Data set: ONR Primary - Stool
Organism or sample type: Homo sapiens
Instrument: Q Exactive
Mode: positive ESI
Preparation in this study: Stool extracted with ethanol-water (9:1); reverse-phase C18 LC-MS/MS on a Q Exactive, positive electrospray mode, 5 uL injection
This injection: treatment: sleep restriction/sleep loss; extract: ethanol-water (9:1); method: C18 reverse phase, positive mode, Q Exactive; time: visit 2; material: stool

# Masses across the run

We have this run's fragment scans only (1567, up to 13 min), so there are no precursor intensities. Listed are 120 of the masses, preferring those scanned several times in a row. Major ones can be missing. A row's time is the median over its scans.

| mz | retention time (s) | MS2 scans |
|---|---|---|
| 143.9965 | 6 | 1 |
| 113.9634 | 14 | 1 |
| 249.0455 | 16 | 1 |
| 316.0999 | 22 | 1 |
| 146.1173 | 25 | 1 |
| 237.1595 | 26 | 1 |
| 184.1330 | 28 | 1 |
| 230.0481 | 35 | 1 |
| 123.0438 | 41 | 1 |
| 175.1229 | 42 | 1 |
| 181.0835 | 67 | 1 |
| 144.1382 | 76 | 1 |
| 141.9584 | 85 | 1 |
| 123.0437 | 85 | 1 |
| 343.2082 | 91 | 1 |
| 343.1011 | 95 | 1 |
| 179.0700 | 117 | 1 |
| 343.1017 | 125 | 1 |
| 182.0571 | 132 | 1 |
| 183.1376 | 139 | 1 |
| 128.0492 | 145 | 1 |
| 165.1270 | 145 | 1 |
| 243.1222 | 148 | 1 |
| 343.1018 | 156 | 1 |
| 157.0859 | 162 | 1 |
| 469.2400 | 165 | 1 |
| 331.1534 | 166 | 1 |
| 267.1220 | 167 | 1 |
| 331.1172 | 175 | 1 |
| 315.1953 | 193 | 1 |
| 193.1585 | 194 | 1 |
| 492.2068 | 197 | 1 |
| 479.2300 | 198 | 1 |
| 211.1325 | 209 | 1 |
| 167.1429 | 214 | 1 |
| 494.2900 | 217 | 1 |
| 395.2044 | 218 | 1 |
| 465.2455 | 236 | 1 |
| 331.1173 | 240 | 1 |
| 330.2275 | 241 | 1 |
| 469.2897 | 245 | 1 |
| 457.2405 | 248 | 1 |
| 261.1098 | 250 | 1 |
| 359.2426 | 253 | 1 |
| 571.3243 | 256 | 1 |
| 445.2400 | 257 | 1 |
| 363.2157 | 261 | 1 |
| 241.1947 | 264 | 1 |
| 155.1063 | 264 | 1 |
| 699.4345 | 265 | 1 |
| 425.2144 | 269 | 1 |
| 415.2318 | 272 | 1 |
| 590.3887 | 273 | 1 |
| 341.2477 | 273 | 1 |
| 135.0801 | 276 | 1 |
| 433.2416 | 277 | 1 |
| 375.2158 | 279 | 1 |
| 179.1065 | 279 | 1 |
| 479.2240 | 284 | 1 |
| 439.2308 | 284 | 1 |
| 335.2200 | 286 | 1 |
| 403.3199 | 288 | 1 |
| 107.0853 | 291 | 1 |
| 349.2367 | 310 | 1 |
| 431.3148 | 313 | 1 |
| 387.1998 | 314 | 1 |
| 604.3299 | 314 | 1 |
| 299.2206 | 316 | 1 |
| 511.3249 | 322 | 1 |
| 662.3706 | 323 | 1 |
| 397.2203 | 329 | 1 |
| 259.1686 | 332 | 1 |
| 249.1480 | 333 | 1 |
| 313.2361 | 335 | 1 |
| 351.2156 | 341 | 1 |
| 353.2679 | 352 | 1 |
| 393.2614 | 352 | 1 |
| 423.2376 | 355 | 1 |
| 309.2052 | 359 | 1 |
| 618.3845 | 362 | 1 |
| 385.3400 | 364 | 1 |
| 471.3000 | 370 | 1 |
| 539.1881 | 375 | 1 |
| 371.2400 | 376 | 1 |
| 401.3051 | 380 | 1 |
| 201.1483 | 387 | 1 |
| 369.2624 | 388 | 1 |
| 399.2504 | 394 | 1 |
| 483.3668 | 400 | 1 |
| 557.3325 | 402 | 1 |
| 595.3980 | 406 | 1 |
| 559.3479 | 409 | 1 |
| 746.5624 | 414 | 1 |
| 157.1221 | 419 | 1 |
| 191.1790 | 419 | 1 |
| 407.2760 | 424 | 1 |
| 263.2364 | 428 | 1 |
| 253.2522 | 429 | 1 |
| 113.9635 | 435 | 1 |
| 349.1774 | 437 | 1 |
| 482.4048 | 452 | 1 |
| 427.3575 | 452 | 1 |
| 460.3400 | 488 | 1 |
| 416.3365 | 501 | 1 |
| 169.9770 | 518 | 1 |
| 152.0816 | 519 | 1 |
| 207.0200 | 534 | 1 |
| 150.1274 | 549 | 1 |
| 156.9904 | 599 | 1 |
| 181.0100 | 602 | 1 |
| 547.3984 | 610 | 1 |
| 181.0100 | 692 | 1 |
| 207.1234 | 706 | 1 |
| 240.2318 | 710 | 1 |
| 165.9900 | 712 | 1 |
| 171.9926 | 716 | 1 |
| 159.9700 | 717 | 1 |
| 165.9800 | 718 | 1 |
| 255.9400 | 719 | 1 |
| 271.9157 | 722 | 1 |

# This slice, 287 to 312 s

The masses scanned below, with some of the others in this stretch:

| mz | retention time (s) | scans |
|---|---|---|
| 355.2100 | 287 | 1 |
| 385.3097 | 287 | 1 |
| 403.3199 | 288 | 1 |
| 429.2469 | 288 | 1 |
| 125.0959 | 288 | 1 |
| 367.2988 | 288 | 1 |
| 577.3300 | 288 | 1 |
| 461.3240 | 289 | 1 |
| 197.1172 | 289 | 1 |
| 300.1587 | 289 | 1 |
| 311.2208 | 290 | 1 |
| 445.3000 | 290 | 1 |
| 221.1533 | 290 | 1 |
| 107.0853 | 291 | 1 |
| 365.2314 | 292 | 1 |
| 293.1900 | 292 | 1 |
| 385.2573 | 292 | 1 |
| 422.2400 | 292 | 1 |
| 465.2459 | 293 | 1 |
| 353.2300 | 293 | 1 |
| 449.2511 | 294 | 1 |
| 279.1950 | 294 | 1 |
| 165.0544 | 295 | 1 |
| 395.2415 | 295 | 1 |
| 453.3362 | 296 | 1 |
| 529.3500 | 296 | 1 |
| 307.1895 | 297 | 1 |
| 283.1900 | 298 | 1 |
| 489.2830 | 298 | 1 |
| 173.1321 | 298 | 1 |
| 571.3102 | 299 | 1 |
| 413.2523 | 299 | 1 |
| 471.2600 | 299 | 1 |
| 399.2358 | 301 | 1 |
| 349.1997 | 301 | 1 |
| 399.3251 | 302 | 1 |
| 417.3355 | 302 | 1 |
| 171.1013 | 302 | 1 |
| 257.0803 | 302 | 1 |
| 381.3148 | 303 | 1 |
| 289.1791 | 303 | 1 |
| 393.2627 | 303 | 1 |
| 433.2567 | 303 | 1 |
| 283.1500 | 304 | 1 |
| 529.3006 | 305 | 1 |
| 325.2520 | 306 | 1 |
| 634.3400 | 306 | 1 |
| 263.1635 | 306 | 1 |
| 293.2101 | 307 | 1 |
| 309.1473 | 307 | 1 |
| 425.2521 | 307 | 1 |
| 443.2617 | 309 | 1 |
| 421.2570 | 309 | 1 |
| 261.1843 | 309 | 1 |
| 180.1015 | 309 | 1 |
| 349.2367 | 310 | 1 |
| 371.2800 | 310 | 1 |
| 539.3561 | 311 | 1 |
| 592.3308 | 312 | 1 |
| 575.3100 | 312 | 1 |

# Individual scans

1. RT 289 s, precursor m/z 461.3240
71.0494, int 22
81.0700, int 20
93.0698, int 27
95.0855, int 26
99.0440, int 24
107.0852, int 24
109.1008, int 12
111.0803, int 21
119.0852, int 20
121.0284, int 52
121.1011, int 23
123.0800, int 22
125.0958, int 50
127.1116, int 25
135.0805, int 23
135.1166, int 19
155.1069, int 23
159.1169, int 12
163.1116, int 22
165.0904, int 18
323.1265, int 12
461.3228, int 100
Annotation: By mass alone: 163.1116 C11H15O+, 159.1169 C12H15+, 155.1069 C9H15O2+, 135.1166 C10H15+, 135.0805 C9H11O+, 127.1116 C8H15O+, 125.0958 C8H13O+, 123.0800 C8H11O+, 121.1011 C9H13+, 119.0852 C9H11+, 111.0803 C7H11O+, 109.1008 C8H13+, 107.0852 C8H11+, 99.0440 C5H7O2+, 95.0855 C7H11+, 93.0698 C7H9+, 81.0700 C6H9+, 71.0494 C4H7O+. Formula candidates: C28H45O5+ 0.39. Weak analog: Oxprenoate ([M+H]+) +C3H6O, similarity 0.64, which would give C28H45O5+.

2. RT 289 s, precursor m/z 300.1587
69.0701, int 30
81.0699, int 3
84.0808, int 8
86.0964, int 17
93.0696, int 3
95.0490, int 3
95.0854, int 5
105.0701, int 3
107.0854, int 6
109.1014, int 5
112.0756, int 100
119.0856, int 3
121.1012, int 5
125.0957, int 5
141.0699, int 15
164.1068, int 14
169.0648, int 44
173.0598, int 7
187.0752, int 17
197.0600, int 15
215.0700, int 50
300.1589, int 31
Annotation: Ion C18H22NO3+, likely [M+H]+ of C18H21NO3; structure open. Estimated probability 0.97.
Fragment ions:
  69.0701 C5H9+
  84.0808 C5H10N+
  86.0964 C5H12N+
  95.0854 C7H11+
  107.0854 C8H11+
  109.1014 C8H13+
  112.0756 C6H10NO+
  121.1012 C9H13+
  125.0957 C8H13O+
  141.0699 C11H9+
  164.1068 C10H14NO+
  169.0648 C12H9O+
  173.0598 C11H9O2+
  187.0752 C12H11O2+
  197.0600 C13H9O2+
  215.0700 C13H11O3+ (C5H11N lost)
  300.1589 C18H22NO3+ (precursor)
Candidates for C18H21NO3 [M+H]+, with the chance of each:
  O=C(C=CC=CC=Cc1ccc(O)c(O)c1)N1CCCCC1 0.45
  O=C(CC=CC=Cc1ccc2c(c1)OCO2)N1CCCCC1 0.09
  other 0.46

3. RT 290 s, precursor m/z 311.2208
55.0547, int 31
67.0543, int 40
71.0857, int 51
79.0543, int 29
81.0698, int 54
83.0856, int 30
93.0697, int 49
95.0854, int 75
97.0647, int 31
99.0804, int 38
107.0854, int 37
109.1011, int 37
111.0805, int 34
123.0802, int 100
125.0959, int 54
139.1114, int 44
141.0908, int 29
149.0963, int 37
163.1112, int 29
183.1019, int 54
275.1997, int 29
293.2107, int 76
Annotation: Composition C18H31O4+; not identified further. Estimated probability 1.00.
Fragment ions:
  55.0547 C4H7+
  67.0543 C5H7+
  71.0857 C5H11+
  79.0543 C6H7+
  81.0698 C6H9+
  83.0856 C6H11+
  93.0697 C7H9+
  95.0854 C7H11+
  97.0647 C6H9O+
  99.0804 C6H11O+
  107.0854 C8H11+
  109.1011 C8H13+
  111.0805 C7H11O+
  123.0802 C8H11O+
  125.0959 C8H13O+
  139.1114 C9H15O+
  141.0908 C8H13O2+
  149.0963 C10H13O+
  163.1112 C11H15O+
  183.1019 C10H15O3+
  275.1997 C18H27O2+ (2 H2O lost)
  293.2107 C18H29O3+ (H2O lost)
Candidates for C18H30O4 [M+H]+, with the chance of each:
  Sterebin A, CC(=O)C=CC1C(C)(O)C(O)C(O)C2C(C)(C)CCCC21C 0.16
  other 0.84

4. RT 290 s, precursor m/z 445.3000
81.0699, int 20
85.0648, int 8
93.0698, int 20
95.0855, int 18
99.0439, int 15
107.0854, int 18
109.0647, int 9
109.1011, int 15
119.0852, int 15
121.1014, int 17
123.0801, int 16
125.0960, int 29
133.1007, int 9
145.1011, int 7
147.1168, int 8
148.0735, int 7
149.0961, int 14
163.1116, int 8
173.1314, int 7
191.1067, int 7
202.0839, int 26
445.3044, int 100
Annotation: By mass alone: 163.1116 C11H15O+, 149.0961 C10H13O+, 147.1168 C11H15+, 145.1011 C11H13+, 133.1007 C10H13+, 125.0960 C8H13O+, 123.0801 C8H11O+, 121.1014 C9H13+, 119.0852 C9H11+, 109.1011 C8H13+, 109.0647 C7H9O+, 107.0854 C8H11+, 99.0439 C5H7O2+, 95.0855 C7H11+, 93.0698 C7H9+, 85.0648 C5H9O+, 81.0699 C6H9+.

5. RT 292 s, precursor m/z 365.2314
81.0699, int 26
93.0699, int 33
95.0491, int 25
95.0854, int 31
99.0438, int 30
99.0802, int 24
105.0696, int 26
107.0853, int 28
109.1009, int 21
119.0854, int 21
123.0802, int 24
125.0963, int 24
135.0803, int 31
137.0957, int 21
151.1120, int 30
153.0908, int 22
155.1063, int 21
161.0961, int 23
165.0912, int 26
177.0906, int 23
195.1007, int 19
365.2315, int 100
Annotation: Ion formula probably C21H33O5+. Estimated probability 0.81.
Fragment ions:
  81.0699 C6H9+
  93.0699 C7H9+
  95.0491 C6H7O+
  95.0854 C7H11+
  99.0438 C5H7O2+
  99.0802 C6H11O+
  105.0696 C8H9+
  107.0853 C8H11+
  109.1009 C8H13+
  119.0854 C9H11+
  123.0802 C8H11O+
  125.0963 C8H13O+
  135.0803 C9H11O+
  137.0957 C9H13O+
  151.1120 C10H15O+
  153.0908 C9H13O2+
  155.1063 C9H15O2+
  161.0961 C11H13O+
  165.0912 C10H13O2+
  177.0906 C11H13O2+
  195.1007 C11H15O3+
  365.2315 C21H33O5+ (precursor)

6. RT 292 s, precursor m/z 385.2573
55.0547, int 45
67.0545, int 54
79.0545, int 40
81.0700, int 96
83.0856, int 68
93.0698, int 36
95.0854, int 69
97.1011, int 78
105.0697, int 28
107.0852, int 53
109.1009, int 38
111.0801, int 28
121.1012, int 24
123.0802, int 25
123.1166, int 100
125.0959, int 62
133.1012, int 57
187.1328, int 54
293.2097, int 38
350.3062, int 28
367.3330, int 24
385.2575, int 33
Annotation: Ion formula probably C21H37O6+. Estimated probability 0.81.
Fragment ions:
  55.0547 C4H7+
  67.0545 C5H7+
  79.0545 C6H7+
  81.0700 C6H9+
  83.0856 C6H11+
  93.0698 C7H9+
  95.0854 C7H11+
  97.1011 C7H13+
  105.0697 C8H9+
  107.0852 C8H11+
  109.1009 C8H13+
  111.0801 C7H11O+
  121.1012 C9H13+
  123.0802 C8H11O+
  123.1166 C9H15+
  125.0959 C8H13O+
  133.1012 C10H13+
  187.1328 C10H19O3+
  385.2575 C21H37O6+ (precursor)

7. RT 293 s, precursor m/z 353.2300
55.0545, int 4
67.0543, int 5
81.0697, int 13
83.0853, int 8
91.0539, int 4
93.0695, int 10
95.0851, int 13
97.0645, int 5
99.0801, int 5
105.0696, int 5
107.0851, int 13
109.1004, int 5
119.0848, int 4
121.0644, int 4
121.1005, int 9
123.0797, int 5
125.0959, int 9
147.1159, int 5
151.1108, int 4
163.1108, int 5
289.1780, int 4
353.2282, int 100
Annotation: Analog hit: FA 20:3;O2 | [M+H]+ | delta +13.9793 | +O -H2. That gives C20H32O5 ([M+H]+). The scaffold is a hypothesis.
Fragment ions:
  55.0545 C4H7+
  67.0543 C5H7+
  81.0697 C6H9+
  83.0853 C6H11+
  91.0539 C7H7+
  93.0695 C7H9+
  95.0851 C7H11+
  97.0645 C6H9O+
  99.0801 C6H11O+
  105.0696 C8H9+
  107.0851 C8H11+
  109.1004 C8H13+
  119.0848 C9H11+
  121.0644 C8H9O+
  121.1005 C9H13+
  123.0797 C8H11O+
  125.0959 C8H13O+
  147.1159 C11H15+
  151.1108 C10H15O+
  163.1108 C11H15O+
  353.2282 C20H33O5+ (precursor)

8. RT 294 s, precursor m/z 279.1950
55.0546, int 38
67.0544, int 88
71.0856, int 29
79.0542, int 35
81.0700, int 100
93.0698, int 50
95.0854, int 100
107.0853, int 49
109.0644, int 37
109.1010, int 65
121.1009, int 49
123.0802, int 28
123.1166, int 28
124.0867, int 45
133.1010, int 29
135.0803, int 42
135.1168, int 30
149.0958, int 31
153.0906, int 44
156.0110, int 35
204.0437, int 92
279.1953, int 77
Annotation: Composition C17H27O3+; not identified further. Estimated probability 0.99.
Fragment ions:
  55.0546 C4H7+
  67.0544 C5H7+
  71.0856 C5H11+
  79.0542 C6H7+
  81.0700 C6H9+
  93.0698 C7H9+
  95.0854 C7H11+
  107.0853 C8H11+
  109.0644 C7H9O+
  109.1010 C8H13+
  121.1009 C9H13+
  123.0802 C8H11O+
  123.1166 C9H15+
  133.1010 C10H13+
  135.0803 C9H11O+
  135.1168 C10H15+
  149.0958 C10H13O+
  153.0906 C9H13O2+
  279.1953 C17H27O3+ (precursor)

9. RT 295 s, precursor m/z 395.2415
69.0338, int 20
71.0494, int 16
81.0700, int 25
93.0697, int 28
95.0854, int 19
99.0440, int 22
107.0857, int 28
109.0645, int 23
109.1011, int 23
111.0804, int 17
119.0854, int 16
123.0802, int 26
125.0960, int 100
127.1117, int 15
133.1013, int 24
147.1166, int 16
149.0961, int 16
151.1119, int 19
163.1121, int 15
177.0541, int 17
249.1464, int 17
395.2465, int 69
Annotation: Formula candidates: C22H35O6+ 0.79. If C22H35O6+: peaks explained: 177.0541 C10H9O3+, 163.1121 C11H15O+, 151.1119 C10H15O+, 149.0961 C10H13O+, 147.1166 C11H15+, 133.1013 C10H13+, 127.1117 C8H15O+, 125.0960 C8H13O+, 123.0802 C8H11O+, 119.0854 C9H11+, 111.0804 C7H11O+, 109.1011 C8H13+, 109.0645 C7H9O+, 107.0857 C8H11+, 99.0440 C5H7O2+, 95.0854 C7H11+, 93.0697 C7H9+, 81.0700 C6H9+, 71.0494 C4H7O+, 69.0338 C4H5O+.

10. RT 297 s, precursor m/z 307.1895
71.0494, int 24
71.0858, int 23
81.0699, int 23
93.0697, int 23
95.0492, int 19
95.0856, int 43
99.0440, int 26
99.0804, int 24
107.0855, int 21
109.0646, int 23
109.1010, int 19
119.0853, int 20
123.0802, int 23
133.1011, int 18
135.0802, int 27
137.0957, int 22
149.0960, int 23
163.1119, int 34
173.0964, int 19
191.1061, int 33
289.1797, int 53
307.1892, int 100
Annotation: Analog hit: FA 18:3;O2 | [M+H-H2O]+ | delta +13.9793 | +O -H2. Ion formula C18H27O4+. Treat the relationship as a lead only.
Fragment ions:
  71.0494 C4H7O+
  81.0699 C6H9+
  93.0697 C7H9+
  95.0492 C6H7O+
  95.0856 C7H11+
  99.0440 C5H7O2+
  107.0855 C8H11+
  109.0646 C7H9O+
  109.1010 C8H13+
  119.0853 C9H11+
  123.0802 C8H11O+
  133.1011 C10H13+
  135.0802 C9H11O+
  137.0957 C9H13O+
  149.0960 C10H13O+
  163.1119 C11H15O+
  173.0964 C12H13O+
  191.1061 C12H15O2+
  289.1797 C18H25O3+ (H2O lost)
  307.1892 C18H27O4+ (precursor)

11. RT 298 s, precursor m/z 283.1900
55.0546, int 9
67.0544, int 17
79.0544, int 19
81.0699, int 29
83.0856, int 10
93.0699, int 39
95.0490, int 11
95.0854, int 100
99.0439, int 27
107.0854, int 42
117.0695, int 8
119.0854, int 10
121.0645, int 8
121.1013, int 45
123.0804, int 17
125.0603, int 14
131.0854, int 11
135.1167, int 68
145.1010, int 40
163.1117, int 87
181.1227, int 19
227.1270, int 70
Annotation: Composition C16H27O4+; not identified further. Estimated probability 0.99.
Fragment ions:
  55.0546 C4H7+
  67.0544 C5H7+
  79.0544 C6H7+
  81.0699 C6H9+
  83.0856 C6H11+
  93.0699 C7H9+
  95.0490 C6H7O+
  95.0854 C7H11+
  99.0439 C5H7O2+
  107.0854 C8H11+
  117.0695 C9H9+
  119.0854 C9H11+
  121.0645 C8H9O+
  121.1013 C9H13+
  123.0804 C8H11O+
  125.0603 C7H9O2+
  131.0854 C10H11+
  135.1167 C10H15+
  145.1010 C11H13+
  163.1117 C11H15O+
  181.1227 C11H17O2+
  227.1270 C12H19O4+ (C4H8 lost)

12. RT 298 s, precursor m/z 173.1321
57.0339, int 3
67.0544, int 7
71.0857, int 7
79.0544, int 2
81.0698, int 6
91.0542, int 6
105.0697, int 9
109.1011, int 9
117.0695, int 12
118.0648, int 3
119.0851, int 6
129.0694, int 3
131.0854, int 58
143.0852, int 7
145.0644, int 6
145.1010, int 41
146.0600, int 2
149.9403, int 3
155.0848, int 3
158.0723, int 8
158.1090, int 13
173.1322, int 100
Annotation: Composition C13H17+; not identified further. Estimated probability 1.00.
Fragment ions:
  67.0544 C5H7+
  71.0857 C5H11+
  79.0544 C6H7+ (C7H10 lost)
  81.0698 C6H9+ (C7H8 lost)
  91.0542 C7H7+ (C6H10 lost)
  105.0697 C8H9+ (C5H8 lost)
  109.1011 C8H13+ (C5H4 lost)
  117.0695 C9H9+ (C4H8 lost)
  119.0851 C9H11+ (C4H6 lost)
  129.0694 C10H9+ (C3H8 lost)
  131.0854 C10H11+ (C3H6 lost)
  143.0852 C11H11+ (C2H6 lost)
  145.1010 C11H13+ (C2H4 lost)
  158.1090 C12H14+•
  173.1322 C13H17+ (precursor)

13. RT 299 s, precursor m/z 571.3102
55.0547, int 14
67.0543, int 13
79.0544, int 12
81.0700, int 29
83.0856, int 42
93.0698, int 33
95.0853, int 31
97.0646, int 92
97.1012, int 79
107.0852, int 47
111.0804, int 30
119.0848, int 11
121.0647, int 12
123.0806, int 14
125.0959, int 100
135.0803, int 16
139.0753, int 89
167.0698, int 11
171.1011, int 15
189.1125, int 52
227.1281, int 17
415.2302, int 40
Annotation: Ion formula probably C29H47O11+. Estimated probability 0.81.
Fragment ions:
  55.0547 C4H7+
  67.0543 C5H7+
  79.0544 C6H7+
  81.0700 C6H9+
  83.0856 C6H11+
  93.0698 C7H9+
  95.0853 C7H11+
  97.0646 C6H9O+
  97.1012 C7H13+
  107.0852 C8H11+
  111.0804 C7H11O+
  119.0848 C9H11+
  121.0647 C8H9O+
  123.0806 C8H11O+
  125.0959 C8H13O+
  135.0803 C9H11O+
  139.0753 C8H11O2+
  167.0698 C9H11O3+
  171.1011 C9H15O3+
  189.1125 C9H17O4+
  227.1281 C12H19O4+

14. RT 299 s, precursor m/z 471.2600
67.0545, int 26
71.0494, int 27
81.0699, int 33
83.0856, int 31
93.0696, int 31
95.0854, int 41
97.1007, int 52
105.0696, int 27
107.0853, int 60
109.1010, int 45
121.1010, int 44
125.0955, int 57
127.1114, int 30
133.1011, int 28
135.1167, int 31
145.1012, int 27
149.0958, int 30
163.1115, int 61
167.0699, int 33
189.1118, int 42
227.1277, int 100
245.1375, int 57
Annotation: Ion C24H39O9+, likely [M+H]+ of C24H38O9; structure open. Estimated probability 0.79.
Fragment ions:
  67.0545 C5H7+
  71.0494 C4H7O+
  81.0699 C6H9+
  83.0856 C6H11+
  93.0696 C7H9+
  95.0854 C7H11+
  97.1007 C7H13+
  105.0696 C8H9+
  107.0853 C8H11+
  109.1010 C8H13+
  121.1010 C9H13+
  125.0955 C8H13O+
  127.1114 C8H15O+
  133.1011 C10H13+
  135.1167 C10H15+
  145.1012 C11H13+
  149.0958 C10H13O+
  163.1115 C11H15O+
  167.0699 C9H11O3+
  189.1118 C9H17O4+
  227.1277 C12H19O4+
  245.1375 C12H21O5+

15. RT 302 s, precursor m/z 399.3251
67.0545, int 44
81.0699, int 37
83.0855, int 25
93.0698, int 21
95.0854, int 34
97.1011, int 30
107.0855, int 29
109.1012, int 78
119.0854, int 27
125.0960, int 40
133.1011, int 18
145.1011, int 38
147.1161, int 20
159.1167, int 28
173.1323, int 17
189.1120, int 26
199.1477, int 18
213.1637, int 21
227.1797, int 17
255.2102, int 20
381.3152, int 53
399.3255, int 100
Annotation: Composition C27H43O2+; not identified further. Estimated probability 1.00. Class: Steroids and steroid derivatives.
Fragment ions:
  67.0545 C5H7+
  81.0699 C6H9+
  83.0855 C6H11+
  93.0698 C7H9+
  95.0854 C7H11+
  97.1011 C7H13+
  107.0855 C8H11+
  109.1012 C8H13+
  119.0854 C9H11+
  125.0960 C8H13O+
  133.1011 C10H13+
  145.1011 C11H13+
  147.1161 C11H15+
  159.1167 C12H15+
  173.1323 C13H17+
  199.1477 C15H19+
  213.1637 C16H21+
  227.1797 C17H23+
  255.2102 C19H27+
  381.3152 C27H41O+ (H2O lost)
  399.3255 C27H43O2+ (precursor)

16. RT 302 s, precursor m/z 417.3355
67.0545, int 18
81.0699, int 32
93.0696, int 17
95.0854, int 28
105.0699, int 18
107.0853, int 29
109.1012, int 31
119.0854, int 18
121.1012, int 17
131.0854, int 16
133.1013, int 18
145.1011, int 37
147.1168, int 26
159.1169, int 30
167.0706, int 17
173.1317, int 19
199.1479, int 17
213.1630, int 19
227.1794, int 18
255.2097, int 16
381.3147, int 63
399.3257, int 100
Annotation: Composition C27H45O3+; not identified further. Estimated probability 1.00.
Fragment ions:
  67.0545 C5H7+
  81.0699 C6H9+
  93.0696 C7H9+
  95.0854 C7H11+
  105.0699 C8H9+
  107.0853 C8H11+
  109.1012 C8H13+
  119.0854 C9H11+
  121.1012 C9H13+
  131.0854 C10H11+
  133.1013 C10H13+
  145.1011 C11H13+
  147.1168 C11H15+
  159.1169 C12H15+
  167.0706 C9H11O3+
  173.1317 C13H17+
  199.1479 C15H19+
  213.1630 C16H21+
  227.1794 C17H23+
  255.2097 C19H27+
  381.3147 C27H41O+ (2 H2O lost)
  399.3257 C27H43O2+ (H2O lost)

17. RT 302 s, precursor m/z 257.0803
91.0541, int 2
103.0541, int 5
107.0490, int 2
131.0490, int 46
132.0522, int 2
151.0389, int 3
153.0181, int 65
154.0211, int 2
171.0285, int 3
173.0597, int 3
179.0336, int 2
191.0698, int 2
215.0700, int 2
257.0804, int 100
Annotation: Level 2: Pinocembrin | C15H12O4 | [M+H]+ | O=C1CC(c2ccccc2)Oc2cc(O)cc(O)c21. (Phenylpropanoids and polyketides > Flavonoids).
Fragment ions:
  103.0541 C8H7+
  107.0490 C7H7O+
  131.0490 C9H7O+
  151.0389 C8H7O3+
  153.0181 C7H5O4+
  173.0597 C11H9O2+ (C4H4O2 lost)
  179.0336 C9H7O4+ from *C1CC(=O)c2c(O)cc(O)cc2O1
  191.0698 C11H11O3+ (C4H2O lost)
  215.0700 C13H11O3+ (C2H2O lost)
  257.0804 C15H13O4+ (precursor)

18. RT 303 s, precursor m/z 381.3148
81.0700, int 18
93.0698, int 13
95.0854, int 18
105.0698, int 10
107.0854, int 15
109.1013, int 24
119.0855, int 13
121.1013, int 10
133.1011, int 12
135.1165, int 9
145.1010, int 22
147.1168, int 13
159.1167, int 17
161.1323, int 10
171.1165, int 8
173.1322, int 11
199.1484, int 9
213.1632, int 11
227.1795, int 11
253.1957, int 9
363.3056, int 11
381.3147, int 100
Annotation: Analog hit: 24-oxocholesterol (LMST01010133) | CC(C)C(=O)CCC(C)C1CCC2C3CC=C4CC(O)CCC4(C)C3CCC12C | [M+H-H2O]+ | delta -2.0157 | -H2. Ion formula C27H41O+. The scaffold is a hypothesis.
Fragment ions:
  81.0700 C6H9+
  93.0698 C7H9+
  95.0854 C7H11+
  105.0698 C8H9+
  107.0854 C8H11+
  109.1013 C8H13+
  119.0855 C9H11+
  121.1013 C9H13+
  133.1011 C10H13+
  135.1165 C10H15+
  145.1010 C11H13+
  147.1168 C11H15+
  159.1167 C12H15+
  161.1323 C12H17+
  171.1165 C13H15+
  173.1322 C13H17+
  199.1484 C15H19+
  213.1632 C16H21+
  227.1795 C17H23+
  253.1957 C19H25+
  363.3056 C27H39+ (H2O lost)
  381.3147 C27H41O+ (precursor)

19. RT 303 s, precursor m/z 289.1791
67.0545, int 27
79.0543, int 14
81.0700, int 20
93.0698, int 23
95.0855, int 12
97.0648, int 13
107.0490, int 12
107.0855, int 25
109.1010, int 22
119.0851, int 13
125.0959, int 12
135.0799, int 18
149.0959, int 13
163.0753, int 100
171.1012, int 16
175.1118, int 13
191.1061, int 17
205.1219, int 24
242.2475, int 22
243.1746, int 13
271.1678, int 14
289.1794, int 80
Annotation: Composition C18H25O3+; not identified further. Estimated probability 1.00.
Fragment ions:
  67.0545 C5H7+
  79.0543 C6H7+
  81.0700 C6H9+
  93.0698 C7H9+
  95.0855 C7H11+
  97.0648 C6H9O+
  107.0490 C7H7O+
  107.0855 C8H11+
  109.1010 C8H13+
  119.0851 C9H11+
  125.0959 C8H13O+
  135.0799 C9H11O+
  149.0959 C10H13O+
  163.0753 C10H11O2+
  171.1012 C9H15O3+
  175.1118 C12H15O+
  191.1061 C12H15O2+ (C6H10O lost)
  205.1219 C13H17O2+ (C5H8O lost)
  243.1746 C17H23O+ (CH2O2 lost)
  289.1794 C18H25O3+ (precursor)

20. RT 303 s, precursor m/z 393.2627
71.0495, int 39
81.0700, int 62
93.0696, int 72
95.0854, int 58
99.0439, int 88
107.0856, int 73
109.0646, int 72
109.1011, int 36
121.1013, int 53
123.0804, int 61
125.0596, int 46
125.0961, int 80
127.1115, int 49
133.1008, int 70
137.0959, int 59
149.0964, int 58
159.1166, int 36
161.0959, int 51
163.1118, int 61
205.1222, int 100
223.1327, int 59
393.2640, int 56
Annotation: Composition C23H37O5+; not identified further. Estimated probability 0.98.
Fragment ions:
  71.0495 C4H7O+
  81.0700 C6H9+
  93.0696 C7H9+
  95.0854 C7H11+
  99.0439 C5H7O2+
  107.0856 C8H11+
  109.0646 C7H9O+
  109.1011 C8H13+
  121.1013 C9H13+
  123.0804 C8H11O+
  125.0596 C7H9O2+
  125.0961 C8H13O+
  127.1115 C8H15O+
  133.1008 C10H13+
  137.0959 C9H13O+
  149.0964 C10H13O+
  159.1166 C12H15+
  161.0959 C11H13O+
  163.1118 C11H15O+
  205.1222 C13H17O2+
  223.1327 C13H19O3+
  393.2640 C23H37O5+ (precursor)

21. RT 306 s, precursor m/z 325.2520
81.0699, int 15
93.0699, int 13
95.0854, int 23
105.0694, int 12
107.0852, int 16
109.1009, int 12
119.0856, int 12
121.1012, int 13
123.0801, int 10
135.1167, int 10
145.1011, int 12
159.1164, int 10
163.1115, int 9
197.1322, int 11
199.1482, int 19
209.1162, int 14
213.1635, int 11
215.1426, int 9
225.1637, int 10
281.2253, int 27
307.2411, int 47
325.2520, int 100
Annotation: Composition C23H33O+; not identified further. Estimated probability 0.95.
Fragment ions:
  81.0699 C6H9+
  93.0699 C7H9+
  95.0854 C7H11+
  105.0694 C8H9+
  107.0852 C8H11+
  109.1009 C8H13+
  119.0856 C9H11+
  121.1012 C9H13+
  123.0801 C8H11O+
  135.1167 C10H15+
  145.1011 C11H13+
  159.1164 C12H15+
  163.1115 C11H15O+
  197.1322 C15H17+
  199.1482 C15H19+
  213.1635 C16H21+
  215.1426 C15H19O+
  225.1637 C17H21+
  281.2253 C21H29+ (C2H4O lost)
  307.2411 C23H31+ (H2O lost)
  325.2520 C23H33O+ (precursor)

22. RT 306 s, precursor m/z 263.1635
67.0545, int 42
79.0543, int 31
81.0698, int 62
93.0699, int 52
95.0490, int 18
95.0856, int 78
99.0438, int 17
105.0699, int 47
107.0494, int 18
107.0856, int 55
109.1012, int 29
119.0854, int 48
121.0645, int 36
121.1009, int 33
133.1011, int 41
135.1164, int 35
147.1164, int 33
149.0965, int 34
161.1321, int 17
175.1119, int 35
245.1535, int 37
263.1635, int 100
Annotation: Composition C16H23O3+; not identified further. Estimated probability 1.00.
Fragment ions:
  67.0545 C5H7+
  79.0543 C6H7+
  81.0698 C6H9+
  93.0699 C7H9+
  95.0490 C6H7O+
  95.0856 C7H11+
  99.0438 C5H7O2+
  105.0699 C8H9+
  107.0494 C7H7O+
  107.0856 C8H11+
  109.1012 C8H13+
  119.0854 C9H11+
  121.0645 C8H9O+
  121.1009 C9H13+
  133.1011 C10H13+
  135.1164 C10H15+
  147.1164 C11H15+
  149.0965 C10H13O+
  161.1321 C12H17+
  175.1119 C12H15O+ (C4H8O2 lost)
  245.1535 C16H21O2+ (H2O lost)
  263.1635 C16H23O3+ (precursor)

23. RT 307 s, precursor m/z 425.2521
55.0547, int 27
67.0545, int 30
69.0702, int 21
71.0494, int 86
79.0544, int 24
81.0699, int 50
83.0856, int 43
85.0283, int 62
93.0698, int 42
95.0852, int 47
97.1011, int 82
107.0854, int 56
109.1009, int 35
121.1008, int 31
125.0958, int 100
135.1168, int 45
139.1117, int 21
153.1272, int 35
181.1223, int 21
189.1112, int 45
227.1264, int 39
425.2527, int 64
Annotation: Ion formula probably C23H37O7+. Another ion of the same compound would help confirm this. Estimated probability 0.77.
Fragment ions:
  55.0547 C4H7+
  67.0545 C5H7+
  69.0702 C5H9+
  71.0494 C4H7O+
  79.0544 C6H7+
  81.0699 C6H9+
  83.0856 C6H11+
  85.0283 C4H5O2+
  93.0698 C7H9+
  95.0852 C7H11+
  97.1011 C7H13+
  107.0854 C8H11+
  109.1009 C8H13+
  121.1008 C9H13+
  125.0958 C8H13O+
  135.1168 C10H15+
  139.1117 C9H15O+
  153.1272 C10H17O+
  181.1223 C11H17O2+
  189.1112 C9H17O4+
  425.2527 C23H37O7+ (precursor)

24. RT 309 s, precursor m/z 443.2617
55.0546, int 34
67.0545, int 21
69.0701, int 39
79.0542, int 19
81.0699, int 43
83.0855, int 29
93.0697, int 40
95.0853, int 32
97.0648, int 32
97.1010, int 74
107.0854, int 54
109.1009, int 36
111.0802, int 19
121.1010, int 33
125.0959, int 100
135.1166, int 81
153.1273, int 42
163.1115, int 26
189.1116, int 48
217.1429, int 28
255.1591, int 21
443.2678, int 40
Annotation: Composition C23H39O8+; not identified further. Estimated probability 0.99.
Fragment ions:
  55.0546 C4H7+
  67.0545 C5H7+
  69.0701 C5H9+
  79.0542 C6H7+
  81.0699 C6H9+
  83.0855 C6H11+
  93.0697 C7H9+
  95.0853 C7H11+
  97.0648 C6H9O+
  97.1010 C7H13+
  107.0854 C8H11+
  109.1009 C8H13+
  111.0802 C7H11O+
  121.1010 C9H13+
  125.0959 C8H13O+
  135.1166 C10H15+
  153.1273 C10H17O+
  163.1115 C11H15O+
  189.1116 C9H17O4+
  217.1429 C11H21O4+
  255.1591 C14H23O4+
  443.2678 C23H39O8+ (precursor)

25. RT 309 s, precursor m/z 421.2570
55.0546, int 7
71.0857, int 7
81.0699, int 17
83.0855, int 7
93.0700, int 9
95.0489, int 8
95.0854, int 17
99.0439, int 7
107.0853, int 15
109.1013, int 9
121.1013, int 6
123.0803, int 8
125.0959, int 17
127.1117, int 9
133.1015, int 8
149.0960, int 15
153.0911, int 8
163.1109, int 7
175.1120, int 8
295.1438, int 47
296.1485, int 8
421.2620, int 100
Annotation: By mass alone: 153.0911 C9H13O2+, 149.0960 C10H13O+, 133.1015 C10H13+, 127.1117 C8H15O+, 125.0959 C8H13O+, 123.0803 C8H11O+, 121.1013 C9H13+, 109.1013 C8H13+, 107.0853 C8H11+, 99.0439 C5H7O2+, 95.0854 C7H11+, 95.0489 C6H7O+, 93.0700 C7H9+, 83.0855 C6H11+, 81.0699 C6H9+, 71.0857 C5H11+, 55.0546 C4H7+.

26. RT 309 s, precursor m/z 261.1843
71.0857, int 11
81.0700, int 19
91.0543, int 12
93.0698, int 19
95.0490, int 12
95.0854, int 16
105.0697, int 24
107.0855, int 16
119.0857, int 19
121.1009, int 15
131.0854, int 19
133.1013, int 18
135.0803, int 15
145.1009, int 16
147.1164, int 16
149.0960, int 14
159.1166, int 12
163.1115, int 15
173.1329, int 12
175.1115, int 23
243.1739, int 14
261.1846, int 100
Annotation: Composition C17H25O2+; not identified further. Estimated probability 1.00.
Fragment ions:
  71.0857 C5H11+
  81.0700 C6H9+
  91.0543 C7H7+
  93.0698 C7H9+
  95.0490 C6H7O+
  95.0854 C7H11+
  105.0697 C8H9+
  107.0855 C8H11+
  119.0857 C9H11+
  121.1009 C9H13+
  131.0854 C10H11+
  133.1013 C10H13+
  135.0803 C9H11O+
  145.1009 C11H13+
  147.1164 C11H15+
  149.0960 C10H13O+
  159.1166 C12H15+
  163.1115 C11H15O+ (C6H10O lost)
  173.1329 C13H17+ (C4H8O2 lost)
  175.1115 C12H15O+ (C5H10O lost)
  243.1739 C17H23O+ (H2O lost)
  261.1846 C17H25O2+ (precursor)

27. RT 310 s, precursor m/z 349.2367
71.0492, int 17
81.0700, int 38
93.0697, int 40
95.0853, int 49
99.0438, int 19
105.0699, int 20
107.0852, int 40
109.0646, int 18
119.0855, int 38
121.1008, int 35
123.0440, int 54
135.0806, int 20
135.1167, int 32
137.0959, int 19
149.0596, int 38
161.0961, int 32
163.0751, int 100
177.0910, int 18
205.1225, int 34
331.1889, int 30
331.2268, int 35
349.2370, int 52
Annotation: Ion C21H33O4+, likely [M+H]+ of C21H32O4; structure open. Estimated probability 0.85.
Fragment ions:
  71.0492 C4H7O+
  81.0700 C6H9+
  93.0697 C7H9+
  95.0853 C7H11+
  99.0438 C5H7O2+
  105.0699 C8H9+
  107.0852 C8H11+
  109.0646 C7H9O+
  119.0855 C9H11+
  121.1008 C9H13+
  123.0440 C7H7O2+
  135.0806 C9H11O+
  135.1167 C10H15+
  137.0959 C9H13O+
  149.0596 C9H9O2+
  161.0961 C11H13O+
  163.0751 C10H11O2+
  177.0910 C11H13O2+
  205.1225 C13H17O2+
  331.2268 C21H31O3+ (H2O lost)
  349.2370 C21H33O4+ (precursor)
Candidates for C21H32O4 [M+H]+, with the chance of each:
  Alfadolone, CC12CC(=O)C3C(CCC4CC(O)CCC43C)C1CCC2C(=O)CO 0.14
  other 0.86

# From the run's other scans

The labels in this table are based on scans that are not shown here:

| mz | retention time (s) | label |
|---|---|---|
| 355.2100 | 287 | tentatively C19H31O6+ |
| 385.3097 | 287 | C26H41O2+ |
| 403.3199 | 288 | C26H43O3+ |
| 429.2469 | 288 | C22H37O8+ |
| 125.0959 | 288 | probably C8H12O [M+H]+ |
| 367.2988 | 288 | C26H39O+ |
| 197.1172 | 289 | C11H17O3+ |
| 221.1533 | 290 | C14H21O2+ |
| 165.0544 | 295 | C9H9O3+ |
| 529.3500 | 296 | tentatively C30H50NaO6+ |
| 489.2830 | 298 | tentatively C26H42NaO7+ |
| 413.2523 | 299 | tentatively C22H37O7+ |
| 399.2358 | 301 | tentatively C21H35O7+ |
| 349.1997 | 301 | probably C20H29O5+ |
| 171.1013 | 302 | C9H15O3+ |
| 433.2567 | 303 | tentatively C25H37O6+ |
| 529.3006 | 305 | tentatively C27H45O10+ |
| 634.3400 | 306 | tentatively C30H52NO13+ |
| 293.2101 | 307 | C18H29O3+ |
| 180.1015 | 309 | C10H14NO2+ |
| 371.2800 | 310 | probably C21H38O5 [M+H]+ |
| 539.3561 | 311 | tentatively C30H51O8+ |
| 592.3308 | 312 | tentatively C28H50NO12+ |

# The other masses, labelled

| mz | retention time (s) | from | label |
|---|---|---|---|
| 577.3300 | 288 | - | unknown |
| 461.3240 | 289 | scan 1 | unknown |
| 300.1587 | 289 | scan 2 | probably C18H21NO3 [M+H]+ |
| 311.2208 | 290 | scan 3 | C18H31O4+ |
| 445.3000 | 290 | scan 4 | unknown |
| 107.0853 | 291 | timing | probably [M+H-H2O]+ of the molecule that gives 125.0959 (C8H12O) |
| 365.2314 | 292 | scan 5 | tentatively C21H33O5+ |
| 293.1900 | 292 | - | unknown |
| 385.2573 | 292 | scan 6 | tentatively C21H37O6+ |
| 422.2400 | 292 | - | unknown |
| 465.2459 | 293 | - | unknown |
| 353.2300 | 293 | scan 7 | probably C20H32O5 [M+H]+ |
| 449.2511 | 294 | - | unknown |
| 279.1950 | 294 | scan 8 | C17H27O3+ |
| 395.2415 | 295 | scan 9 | unknown |
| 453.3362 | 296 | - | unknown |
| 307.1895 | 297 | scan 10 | C18H27O4+ |
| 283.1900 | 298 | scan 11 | C16H27O4+ |
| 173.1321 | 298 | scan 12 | C13H17+ |
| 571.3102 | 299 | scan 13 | tentatively C29H47O11+ |
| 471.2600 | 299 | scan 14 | probably C24H38O9 [M+H]+ |
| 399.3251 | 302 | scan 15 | C27H43O2+ |
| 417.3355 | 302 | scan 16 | C27H45O3+ |
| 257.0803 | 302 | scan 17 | putatively Pinocembrin, C15H12O4 [M+H]+ |
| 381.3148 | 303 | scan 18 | C27H41O+ |
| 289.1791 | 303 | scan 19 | C18H25O3+ |
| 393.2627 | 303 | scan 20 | C23H37O5+ |
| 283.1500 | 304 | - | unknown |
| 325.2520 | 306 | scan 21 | C23H33O+ |
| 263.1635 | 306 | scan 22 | C16H23O3+ |
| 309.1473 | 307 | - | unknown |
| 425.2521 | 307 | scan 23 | tentatively C23H37O7+ |
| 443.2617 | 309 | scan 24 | C23H39O8+ |
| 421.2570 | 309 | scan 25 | unknown |
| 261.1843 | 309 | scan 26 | C17H25O2+ |
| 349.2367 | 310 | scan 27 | probably C21H32O4 [M+H]+ |
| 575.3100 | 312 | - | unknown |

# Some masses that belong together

- At 288 s, 2 masses probably come from one molecule, C8H12O: 125.0959 [M+H]+ and 107.0853 [M+H-H2O]+.